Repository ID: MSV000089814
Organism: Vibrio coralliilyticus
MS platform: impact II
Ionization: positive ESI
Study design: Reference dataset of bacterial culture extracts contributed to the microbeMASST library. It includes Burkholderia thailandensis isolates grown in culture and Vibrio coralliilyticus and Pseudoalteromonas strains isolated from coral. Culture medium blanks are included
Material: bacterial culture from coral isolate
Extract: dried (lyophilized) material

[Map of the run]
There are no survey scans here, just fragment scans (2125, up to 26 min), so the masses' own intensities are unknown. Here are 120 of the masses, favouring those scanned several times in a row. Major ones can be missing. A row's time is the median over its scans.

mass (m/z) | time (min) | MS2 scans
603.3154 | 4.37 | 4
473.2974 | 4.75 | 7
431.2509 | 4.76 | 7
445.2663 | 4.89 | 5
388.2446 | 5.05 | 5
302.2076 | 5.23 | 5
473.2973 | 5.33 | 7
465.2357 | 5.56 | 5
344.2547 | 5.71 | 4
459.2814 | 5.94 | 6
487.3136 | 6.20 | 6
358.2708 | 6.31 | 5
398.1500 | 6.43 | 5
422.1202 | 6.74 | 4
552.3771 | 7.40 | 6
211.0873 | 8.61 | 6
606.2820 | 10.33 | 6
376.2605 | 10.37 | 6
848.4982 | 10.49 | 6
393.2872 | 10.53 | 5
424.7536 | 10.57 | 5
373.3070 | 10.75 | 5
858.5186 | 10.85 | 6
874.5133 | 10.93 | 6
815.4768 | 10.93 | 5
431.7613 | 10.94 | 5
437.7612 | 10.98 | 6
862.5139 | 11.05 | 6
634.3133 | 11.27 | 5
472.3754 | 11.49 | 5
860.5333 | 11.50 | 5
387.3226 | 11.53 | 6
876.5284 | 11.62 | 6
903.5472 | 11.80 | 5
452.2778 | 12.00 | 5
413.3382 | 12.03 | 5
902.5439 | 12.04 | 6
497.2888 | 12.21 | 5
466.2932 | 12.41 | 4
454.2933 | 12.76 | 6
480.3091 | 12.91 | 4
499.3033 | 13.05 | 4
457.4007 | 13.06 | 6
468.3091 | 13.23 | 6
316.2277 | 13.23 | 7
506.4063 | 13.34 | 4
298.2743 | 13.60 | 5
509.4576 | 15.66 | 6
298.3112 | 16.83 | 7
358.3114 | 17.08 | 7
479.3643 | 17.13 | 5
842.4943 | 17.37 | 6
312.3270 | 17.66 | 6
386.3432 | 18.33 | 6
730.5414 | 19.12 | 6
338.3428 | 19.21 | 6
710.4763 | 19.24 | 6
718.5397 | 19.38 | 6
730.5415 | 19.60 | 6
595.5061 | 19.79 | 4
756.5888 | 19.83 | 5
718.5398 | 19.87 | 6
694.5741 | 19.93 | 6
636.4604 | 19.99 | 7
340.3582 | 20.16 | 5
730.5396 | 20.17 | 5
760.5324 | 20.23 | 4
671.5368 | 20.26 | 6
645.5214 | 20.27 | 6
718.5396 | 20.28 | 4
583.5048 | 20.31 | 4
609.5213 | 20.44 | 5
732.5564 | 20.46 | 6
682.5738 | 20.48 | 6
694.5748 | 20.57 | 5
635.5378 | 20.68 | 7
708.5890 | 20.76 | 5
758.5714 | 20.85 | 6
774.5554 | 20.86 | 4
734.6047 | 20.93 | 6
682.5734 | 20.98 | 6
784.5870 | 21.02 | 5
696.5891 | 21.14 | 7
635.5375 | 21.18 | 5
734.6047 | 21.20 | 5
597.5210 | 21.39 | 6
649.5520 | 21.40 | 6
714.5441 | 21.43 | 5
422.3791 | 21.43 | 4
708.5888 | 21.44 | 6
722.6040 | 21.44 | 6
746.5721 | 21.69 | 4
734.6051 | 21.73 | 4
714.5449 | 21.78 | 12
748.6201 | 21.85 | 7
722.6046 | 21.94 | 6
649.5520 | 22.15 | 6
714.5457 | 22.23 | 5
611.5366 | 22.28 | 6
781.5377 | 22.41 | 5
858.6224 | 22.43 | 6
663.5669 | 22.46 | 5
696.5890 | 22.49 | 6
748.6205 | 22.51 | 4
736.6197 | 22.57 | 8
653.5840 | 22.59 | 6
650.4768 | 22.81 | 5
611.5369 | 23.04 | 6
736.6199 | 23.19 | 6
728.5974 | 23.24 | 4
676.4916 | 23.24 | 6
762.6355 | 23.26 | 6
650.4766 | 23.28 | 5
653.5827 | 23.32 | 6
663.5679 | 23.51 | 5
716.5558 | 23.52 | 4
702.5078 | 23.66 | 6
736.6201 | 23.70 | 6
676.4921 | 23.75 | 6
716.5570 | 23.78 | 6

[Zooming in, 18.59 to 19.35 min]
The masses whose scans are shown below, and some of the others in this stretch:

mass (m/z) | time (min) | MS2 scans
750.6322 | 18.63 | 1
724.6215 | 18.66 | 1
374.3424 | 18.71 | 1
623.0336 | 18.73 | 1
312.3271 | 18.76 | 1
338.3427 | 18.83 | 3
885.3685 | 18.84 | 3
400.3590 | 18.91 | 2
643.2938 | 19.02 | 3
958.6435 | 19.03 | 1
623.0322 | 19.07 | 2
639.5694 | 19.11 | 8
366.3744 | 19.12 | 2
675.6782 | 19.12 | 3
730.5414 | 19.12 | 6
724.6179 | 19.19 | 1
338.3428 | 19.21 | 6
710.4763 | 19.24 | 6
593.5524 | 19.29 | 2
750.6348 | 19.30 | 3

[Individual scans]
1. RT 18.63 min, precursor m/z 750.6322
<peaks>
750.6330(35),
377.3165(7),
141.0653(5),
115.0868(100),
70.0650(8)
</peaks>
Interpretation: By mass alone: 141.0653 C6H9N2O2+, 115.0868 C5H11N2O+, 70.0650 C4H8N+. No formula scored well. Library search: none.

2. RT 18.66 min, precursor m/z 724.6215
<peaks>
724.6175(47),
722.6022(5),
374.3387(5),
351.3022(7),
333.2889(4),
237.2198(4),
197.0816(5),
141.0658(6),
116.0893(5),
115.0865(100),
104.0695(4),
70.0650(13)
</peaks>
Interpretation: By mass alone: 141.0658 C6H9N2O2+, 115.0865 C5H11N2O+, 70.0650 C4H8N+. No formula scored well. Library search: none.

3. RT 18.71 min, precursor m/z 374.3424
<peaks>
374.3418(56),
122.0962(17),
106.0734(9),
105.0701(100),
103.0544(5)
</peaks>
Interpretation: Likely formula C25H43NO ([M+H]+, ion C25H44NO+). Class: Fatty Acyls.
Peaks: m/z 374.3418 C25H44NO+ (precursor) | m/z 122.0962 C8H12N+ | m/z 105.0701 C8H9+ | m/z 103.0544 C8H7+

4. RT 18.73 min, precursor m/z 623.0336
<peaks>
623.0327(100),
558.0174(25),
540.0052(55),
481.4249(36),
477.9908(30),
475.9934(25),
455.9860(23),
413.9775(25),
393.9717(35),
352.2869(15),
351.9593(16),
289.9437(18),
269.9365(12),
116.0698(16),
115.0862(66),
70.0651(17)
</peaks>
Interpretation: By mass alone: 115.0862 C5H11N2O+, 70.0651 C4H8N+. Often a marker: 70.0651 (proline immonium); isomers are possible. No formula scored well. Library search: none.

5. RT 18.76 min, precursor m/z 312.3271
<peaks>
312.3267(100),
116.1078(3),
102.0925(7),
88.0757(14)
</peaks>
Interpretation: Likely formula C20H41NO ([M+H]+, ion C20H42NO+).
Peaks: m/z 312.3267 C20H42NO+ (precursor) | m/z 116.1078 C6H14NO+ | m/z 88.0757 C4H10NO+

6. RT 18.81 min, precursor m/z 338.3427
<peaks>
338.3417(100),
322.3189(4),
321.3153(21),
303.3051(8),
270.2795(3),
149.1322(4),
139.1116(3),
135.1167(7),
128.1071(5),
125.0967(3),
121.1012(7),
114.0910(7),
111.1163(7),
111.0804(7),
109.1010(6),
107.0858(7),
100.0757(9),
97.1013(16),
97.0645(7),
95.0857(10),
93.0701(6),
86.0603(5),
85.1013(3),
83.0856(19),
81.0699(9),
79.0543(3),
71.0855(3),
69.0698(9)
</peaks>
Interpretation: Likely formula C22H43NO ([M+H]+, ion C22H44NO+). Class: Fatty Acyls.
Peaks: m/z 338.3417 C22H44NO+ (precursor) | m/z 321.3153 C22H41O+ (loss of NH3) | m/z 303.3051 C22H39+ (loss of H2O + NH3) | m/z 270.2795 C17H36NO+ (loss of C5H8) | m/z 149.1322 C11H17+ | m/z 139.1116 C9H15O+ | m/z 135.1167 C10H15+ | m/z 128.1071 C7H14NO+ | m/z 125.0967 C8H13O+ | m/z 121.1012 C9H13+ | m/z 114.0910 C6H12NO+ | m/z 111.1163 C8H15+ | m/z 111.0804 C7H11O+ | m/z 109.1010 C8H13+ | m/z 107.0858 C8H11+ | m/z 100.0757 C5H10NO+ | m/z 97.1013 C7H13+ | m/z 97.0645 C6H9O+ | m/z 95.0857 C7H11+ | m/z 93.0701 C7H9+ | m/z 86.0603 C4H8NO+ | m/z 85.1013 C6H13+ | m/z 83.0856 C6H11+ | m/z 81.0699 C6H9+ | m/z 79.0543 C6H7+ | m/z 71.0855 C5H11+ | m/z 69.0698 C5H9+

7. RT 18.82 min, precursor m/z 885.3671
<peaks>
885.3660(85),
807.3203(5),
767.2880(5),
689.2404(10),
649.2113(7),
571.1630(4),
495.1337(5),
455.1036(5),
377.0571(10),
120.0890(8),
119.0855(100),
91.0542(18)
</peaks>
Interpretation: By mass alone: 119.0855 C9H11+, 91.0542 C7H7+. Often a marker: 91.0542 (benzyl or tropylium); isomers are possible. No formula scored well. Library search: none.

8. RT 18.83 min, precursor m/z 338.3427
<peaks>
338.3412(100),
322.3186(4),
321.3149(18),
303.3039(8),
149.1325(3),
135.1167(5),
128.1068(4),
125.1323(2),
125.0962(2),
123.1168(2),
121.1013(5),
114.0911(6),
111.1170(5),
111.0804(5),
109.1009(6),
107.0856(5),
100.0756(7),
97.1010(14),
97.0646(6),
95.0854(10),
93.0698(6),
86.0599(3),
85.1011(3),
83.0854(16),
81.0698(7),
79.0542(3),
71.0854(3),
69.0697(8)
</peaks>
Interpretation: Likely formula C22H43NO ([M+H]+, ion C22H44NO+). Class: Fatty Acyls.
Peaks: m/z 338.3412 C22H44NO+ (precursor) | m/z 321.3149 C22H41O+ (loss of NH3) | m/z 303.3039 C22H39+ (loss of H2O + NH3) | m/z 149.1325 C11H17+ | m/z 135.1167 C10H15+ | m/z 128.1068 C7H14NO+ | m/z 125.1323 C9H17+ | m/z 125.0962 C8H13O+ | m/z 123.1168 C9H15+ | m/z 121.1013 C9H13+ | m/z 114.0911 C6H12NO+ | m/z 111.1170 C8H15+ | m/z 111.0804 C7H11O+ | m/z 109.1009 C8H13+ | m/z 107.0856 C8H11+ | m/z 100.0756 C5H10NO+ | m/z 97.1010 C7H13+ | m/z 97.0646 C6H9O+ | m/z 95.0854 C7H11+ | m/z 93.0698 C7H9+ | m/z 86.0599 C4H8NO+ | m/z 85.1011 C6H13+ | m/z 83.0854 C6H11+ | m/z 81.0698 C6H9+ | m/z 79.0542 C6H7+ | m/z 71.0854 C5H11+ | m/z 69.0697 C5H9+

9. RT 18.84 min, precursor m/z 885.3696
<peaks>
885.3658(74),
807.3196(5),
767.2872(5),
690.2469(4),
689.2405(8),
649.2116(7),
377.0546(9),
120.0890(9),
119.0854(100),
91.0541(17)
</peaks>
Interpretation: By mass alone: 119.0854 C9H11+, 91.0541 C7H7+. Often a marker: 91.0541 (benzyl or tropylium); isomers are possible. No formula scored well. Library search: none.

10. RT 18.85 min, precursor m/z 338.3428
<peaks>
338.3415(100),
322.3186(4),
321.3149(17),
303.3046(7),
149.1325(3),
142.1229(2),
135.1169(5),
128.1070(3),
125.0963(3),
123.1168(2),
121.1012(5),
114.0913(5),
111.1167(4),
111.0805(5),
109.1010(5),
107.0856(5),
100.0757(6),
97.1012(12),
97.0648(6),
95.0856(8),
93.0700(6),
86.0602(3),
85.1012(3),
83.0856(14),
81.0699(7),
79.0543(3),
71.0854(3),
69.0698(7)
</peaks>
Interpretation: Likely formula C22H43NO ([M+H]+, ion C22H44NO+). Class: Fatty Acyls.
Peaks: m/z 338.3415 C22H44NO+ (precursor) | m/z 321.3149 C22H41O+ (loss of NH3) | m/z 303.3046 C22H39+ (loss of H2O + NH3) | m/z 149.1325 C11H17+ | m/z 142.1229 C8H16NO+ | m/z 135.1169 C10H15+ | m/z 128.1070 C7H14NO+ | m/z 125.0963 C8H13O+ | m/z 123.1168 C9H15+ | m/z 121.1012 C9H13+ | m/z 114.0913 C6H12NO+ | m/z 111.1167 C8H15+ | m/z 111.0805 C7H11O+ | m/z 109.1010 C8H13+ | m/z 107.0856 C8H11+ | m/z 100.0757 C5H10NO+ | m/z 97.1012 C7H13+ | m/z 97.0648 C6H9O+ | m/z 95.0856 C7H11+ | m/z 93.0700 C7H9+ | m/z 86.0602 C4H8NO+ | m/z 85.1012 C6H13+ | m/z 83.0856 C6H11+ | m/z 81.0699 C6H9+ | m/z 79.0543 C6H7+ | m/z 71.0854 C5H11+ | m/z 69.0698 C5H9+

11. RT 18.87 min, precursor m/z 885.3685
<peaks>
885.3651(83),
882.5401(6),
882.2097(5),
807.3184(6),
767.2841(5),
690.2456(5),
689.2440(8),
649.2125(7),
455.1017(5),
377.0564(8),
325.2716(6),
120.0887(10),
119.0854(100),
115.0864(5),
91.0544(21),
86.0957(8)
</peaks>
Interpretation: By mass alone: 119.0854 C9H11+, 115.0864 C5H11N2O+, 91.0544 C7H7+, 86.0957 C5H12N+. Often a marker: 91.0544 (benzyl or tropylium); isomers are possible. No formula scored well. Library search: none.

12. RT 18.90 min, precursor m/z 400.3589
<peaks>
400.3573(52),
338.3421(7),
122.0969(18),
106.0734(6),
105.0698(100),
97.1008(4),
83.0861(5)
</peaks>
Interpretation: Likely formula C27H45NO ([M+H]+, ion C27H46NO+).
Peaks: m/z 400.3573 C27H46NO+ (precursor) | m/z 122.0969 C8H12N+ | m/z 105.0698 C8H9+ | m/z 97.1008 C7H13+ | m/z 83.0861 C6H11+

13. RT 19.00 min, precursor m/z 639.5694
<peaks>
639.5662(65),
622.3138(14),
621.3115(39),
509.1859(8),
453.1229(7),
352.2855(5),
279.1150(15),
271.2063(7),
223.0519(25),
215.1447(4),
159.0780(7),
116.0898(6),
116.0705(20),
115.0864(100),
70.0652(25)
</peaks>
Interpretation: Tentatively 5-amino-2-(9-decanoyloxytricosanoylamino)pentanoic acid, CCCCCCCCCCCCCCC(CCCCCCCC(=O)NC(CCCN)C(=O)O)OC(=O)CCCCCCCCC or a related isomer (C38H74N2O5, [M+H]+). Class: Carboxylic acids and derivatives.
Chance of each structure for C38H74N2O5 [M+H]+: 5-amino-2-(9-decanoyloxytricosanoylamino)pentanoic acid, CCCCCCCCCCCCCCC(CCCCCCCC(=O)NC(CCCN)C(=O)O)OC(=O)CCCCCCCCC, p=0.07 | 5-amino-2-(9-undecanoyloxydocosanoylamino)pentanoic acid, CCCCCCCCCCCCCC(CCCCCCCC(=O)NC(CCCN)C(=O)O)OC(=O)CCCCCCCCCC, p=0.07 | CCCCCCCCCCCCCCCC(=O)OC(CCCCCCCCCCCCCC)CC(=O)NC(CCCN)C(=O)O, p=0.04 | something else, p=0.82
Peaks: m/z 639.5662 C38H75N2O5+ (precursor) | m/z 352.2855 C21H38NO3+ | m/z 271.2063 C19H27O+ | m/z 116.0705 C5H10NO2+ | m/z 115.0864 C5H11N2O+ | m/z 70.0652 C4H8N+

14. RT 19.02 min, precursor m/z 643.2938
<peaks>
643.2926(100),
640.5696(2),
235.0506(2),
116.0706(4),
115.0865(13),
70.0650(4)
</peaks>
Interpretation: By mass alone: 116.0706 C5H10NO2+, 115.0865 C5H11N2O+, 70.0650 C4H8N+. Often a marker: 70.0650 (proline immonium); isomers are possible. Formula candidates: C26H47N2O16+ 0.14. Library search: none.

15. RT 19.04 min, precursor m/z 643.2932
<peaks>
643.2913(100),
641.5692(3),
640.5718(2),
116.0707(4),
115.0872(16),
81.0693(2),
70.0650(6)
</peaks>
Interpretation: By mass alone: 116.0707 C5H10NO2+, 81.0693 C6H9+, 70.0650 C4H8N+. Often a marker: 70.0650 (proline immonium); isomers are possible. No formula scored well. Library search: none.

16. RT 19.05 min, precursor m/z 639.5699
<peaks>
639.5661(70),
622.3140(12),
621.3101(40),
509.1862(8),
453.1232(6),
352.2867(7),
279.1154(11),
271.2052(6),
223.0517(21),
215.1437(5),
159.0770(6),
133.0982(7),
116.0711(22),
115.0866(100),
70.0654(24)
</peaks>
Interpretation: Tentatively 5-amino-2-(9-decanoyloxytricosanoylamino)pentanoic acid, CCCCCCCCCCCCCCC(CCCCCCCC(=O)NC(CCCN)C(=O)O)OC(=O)CCCCCCCCC or a related isomer (C38H74N2O5, [M+H]+). Class: Carboxylic acids and derivatives.
Chance of each structure for C38H74N2O5 [M+H]+: 5-amino-2-(9-decanoyloxytricosanoylamino)pentanoic acid, CCCCCCCCCCCCCCC(CCCCCCCC(=O)NC(CCCN)C(=O)O)OC(=O)CCCCCCCCC, p=0.07 | 5-amino-2-(9-undecanoyloxydocosanoylamino)pentanoic acid, CCCCCCCCCCCCCC(CCCCCCCC(=O)NC(CCCN)C(=O)O)OC(=O)CCCCCCCCCC, p=0.07 | CCCCCCCCCCCCCCCC(=O)OC(CCCCCCCCCCCCCC)CC(=O)NC(CCCN)C(=O)O, p=0.04 | something else, p=0.82
Peaks: m/z 639.5661 C38H75N2O5+ (precursor) | m/z 271.2052 C19H27O+ | m/z 215.1437 C15H19O+ | m/z 159.0770 C6H11N2O3+ | m/z 116.0711 C5H10NO2+ | m/z 115.0866 C5H11N2O+ | m/z 70.0654 C4H8N+

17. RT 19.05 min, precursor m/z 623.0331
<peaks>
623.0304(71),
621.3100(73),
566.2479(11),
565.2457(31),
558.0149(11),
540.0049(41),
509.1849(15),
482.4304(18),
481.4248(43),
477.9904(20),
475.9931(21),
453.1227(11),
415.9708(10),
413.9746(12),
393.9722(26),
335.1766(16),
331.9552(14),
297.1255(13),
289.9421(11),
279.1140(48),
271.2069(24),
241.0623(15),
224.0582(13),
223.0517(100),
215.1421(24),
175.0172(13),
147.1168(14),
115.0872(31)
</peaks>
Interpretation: By mass alone: 147.1168 C11H15+. No formula scored well. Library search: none.

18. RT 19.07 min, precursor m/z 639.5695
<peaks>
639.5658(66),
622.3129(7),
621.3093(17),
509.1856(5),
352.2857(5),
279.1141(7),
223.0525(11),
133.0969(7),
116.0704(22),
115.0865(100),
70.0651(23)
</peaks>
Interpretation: Tentatively 5-amino-2-(9-decanoyloxytricosanoylamino)pentanoic acid, CCCCCCCCCCCCCCC(CCCCCCCC(=O)NC(CCCN)C(=O)O)OC(=O)CCCCCCCCC or a related isomer (C38H74N2O5, [M+H]+). Class: Carboxylic acids and derivatives.
Chance of each structure for C38H74N2O5 [M+H]+: 5-amino-2-(9-decanoyloxytricosanoylamino)pentanoic acid, CCCCCCCCCCCCCCC(CCCCCCCC(=O)NC(CCCN)C(=O)O)OC(=O)CCCCCCCCC, p=0.07 | 5-amino-2-(9-undecanoyloxydocosanoylamino)pentanoic acid, CCCCCCCCCCCCCC(CCCCCCCC(=O)NC(CCCN)C(=O)O)OC(=O)CCCCCCCCCC, p=0.07 | CCCCCCCCCCCCCCCC(=O)OC(CCCCCCCCCCCCCC)CC(=O)NC(CCCN)C(=O)O, p=0.04 | something else, p=0.82
Peaks: m/z 639.5658 C38H75N2O5+ (precursor) | m/z 352.2857 C21H38NO3+ | m/z 133.0969 C5H13N2O2+ | m/z 116.0704 C5H10NO2+ | m/z 115.0865 C5H11N2O+ | m/z 70.0651 C4H8N+

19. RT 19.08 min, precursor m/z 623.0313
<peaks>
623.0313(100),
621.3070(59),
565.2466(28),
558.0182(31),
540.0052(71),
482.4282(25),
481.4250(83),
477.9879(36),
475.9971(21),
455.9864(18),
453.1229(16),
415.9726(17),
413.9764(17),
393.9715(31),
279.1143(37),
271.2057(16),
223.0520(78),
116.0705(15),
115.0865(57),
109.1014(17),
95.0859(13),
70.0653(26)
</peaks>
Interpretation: By mass alone: 116.0705 C5H10NO2+, 115.0865 C5H11N2O+, 109.1014 C8H13+, 95.0859 C7H11+, 70.0653 C4H8N+. Often a marker: 70.0653 (proline immonium); isomers are possible. No formula scored well. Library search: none.

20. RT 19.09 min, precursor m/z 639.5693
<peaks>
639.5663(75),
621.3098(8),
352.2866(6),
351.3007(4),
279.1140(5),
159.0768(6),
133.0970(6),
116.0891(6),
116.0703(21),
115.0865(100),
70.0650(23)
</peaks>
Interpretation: Likely formula C38H74N2O5 ([M+H]+, ion C38H75N2O5+). Class: Carboxylic acids and derivatives.
Chance of each structure for C38H74N2O5 [M+H]+: CCCCCCCCCCCCCCCCC(=O)OC(CCCCCCCCCCCCC)CC(=O)NC(CCCN)C(=O)O (in silico), p=0.08 | CCCCCCCCCCCCCCCCC(=O)OC(CCCCCCCC)CCCCCCC(=O)NC(CCCN)C(=O)O, p=0.03 | CC(C)CCCCCCCCCCCCCC(=O)OC(CCCCCCCCCCC(C)C)CC(=O)NC(CCCN)C(=O)O (in silico), p=0.03 | something else, p=0.86
Peaks: m/z 639.5663 C38H75N2O5+ (precursor) | m/z 351.3007 C21H39N2O2+ | m/z 159.0768 C6H11N2O3+ | m/z 133.0970 C5H13N2O2+ | m/z 116.0703 C5H10NO2+ | m/z 115.0865 C5H11N2O+ | m/z 70.0650 C4H8N+

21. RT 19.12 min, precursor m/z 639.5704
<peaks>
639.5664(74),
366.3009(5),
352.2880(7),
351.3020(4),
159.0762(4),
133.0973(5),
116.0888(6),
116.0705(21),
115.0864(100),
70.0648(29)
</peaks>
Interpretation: Likely formula C38H74N2O5 ([M+H]+, ion C38H75N2O5+).
Chance of each structure for C38H74N2O5 [M+H]+: CCCCCCCCCCCCCCCCC(=O)OC(CCCCCCCCCCCCC)CC(=O)NC(CCCN)C(=O)O (in silico), p=0.08 | CCCCCCCCCCCCCCCCC(=O)OC(CCCCCCCC)CCCCCCC(=O)NC(CCCN)C(=O)O, p=0.03 | CC(C)CCCCCCCCCCCCCC(=O)OC(CCCCCCCCCCC(C)C)CC(=O)NC(CCCN)C(=O)O (in silico), p=0.03 | something else, p=0.86
Peaks: m/z 639.5664 C38H75N2O5+ (precursor) | m/z 366.3009 C22H40NO3+ | m/z 159.0762 C6H11N2O3+ | m/z 133.0973 C5H13N2O2+ | m/z 116.0705 C5H10NO2+ | m/z 115.0864 C5H11N2O+ | m/z 70.0648 C4H8N+

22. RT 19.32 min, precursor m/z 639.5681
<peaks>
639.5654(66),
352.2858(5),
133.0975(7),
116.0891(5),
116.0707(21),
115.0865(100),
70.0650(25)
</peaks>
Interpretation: Likely formula C38H74N2O5 ([M+H]+, ion C38H75N2O5+). Class: Carboxylic acids and derivatives.
Chance of each structure for C38H74N2O5 [M+H]+: CCCCCCCCCCCCCCCCC(=O)OC(CCCCCCCCCCCCC)CC(=O)NC(CCCN)C(=O)O (in silico), p=0.08 | CCCCCCCCCCCCCCCCC(=O)OC(CCCCCCCC)CCCCCCC(=O)NC(CCCN)C(=O)O, p=0.03 | CC(C)CCCCCCCCCCCCCC(=O)OC(CCCCCCCCCCC(C)C)CC(=O)NC(CCCN)C(=O)O (in silico), p=0.03 | something else, p=0.86
Peaks: m/z 639.5654 C38H75N2O5+ (precursor) | m/z 352.2858 C21H38NO3+ | m/z 133.0975 C5H13N2O2+ | m/z 116.0707 C5H10NO2+ | m/z 115.0865 C5H11N2O+ | m/z 70.0650 C4H8N+

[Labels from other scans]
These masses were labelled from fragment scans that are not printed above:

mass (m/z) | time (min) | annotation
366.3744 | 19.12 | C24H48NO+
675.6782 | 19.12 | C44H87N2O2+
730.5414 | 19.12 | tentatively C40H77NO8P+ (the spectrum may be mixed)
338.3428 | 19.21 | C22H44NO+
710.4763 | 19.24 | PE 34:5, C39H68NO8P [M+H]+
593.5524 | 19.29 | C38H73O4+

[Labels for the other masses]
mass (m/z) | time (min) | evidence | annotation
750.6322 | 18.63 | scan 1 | unlabelled
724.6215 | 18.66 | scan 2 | unlabelled
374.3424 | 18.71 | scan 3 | probably C25H43NO [M+H]+
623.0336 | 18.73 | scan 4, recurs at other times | unlabelled (perhaps background, or a peak's tail)
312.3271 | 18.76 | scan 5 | probably C20H41NO [M+H]+
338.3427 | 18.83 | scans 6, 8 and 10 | probably C22H43NO [M+H]+
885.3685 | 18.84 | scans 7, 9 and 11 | unlabelled
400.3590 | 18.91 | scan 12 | probably C27H45NO [M+H]+
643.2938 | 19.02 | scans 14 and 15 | unlabelled
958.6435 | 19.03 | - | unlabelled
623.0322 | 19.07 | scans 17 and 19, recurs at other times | unlabelled (perhaps background, or a peak's tail)
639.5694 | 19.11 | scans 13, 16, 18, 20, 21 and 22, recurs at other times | tentatively 5-amino-2-(9-decanoyloxytricosanoylamino)pentanoic acid or an isomer, C38H74N2O5 [M+H]+ (perhaps background, or a peak's tail)
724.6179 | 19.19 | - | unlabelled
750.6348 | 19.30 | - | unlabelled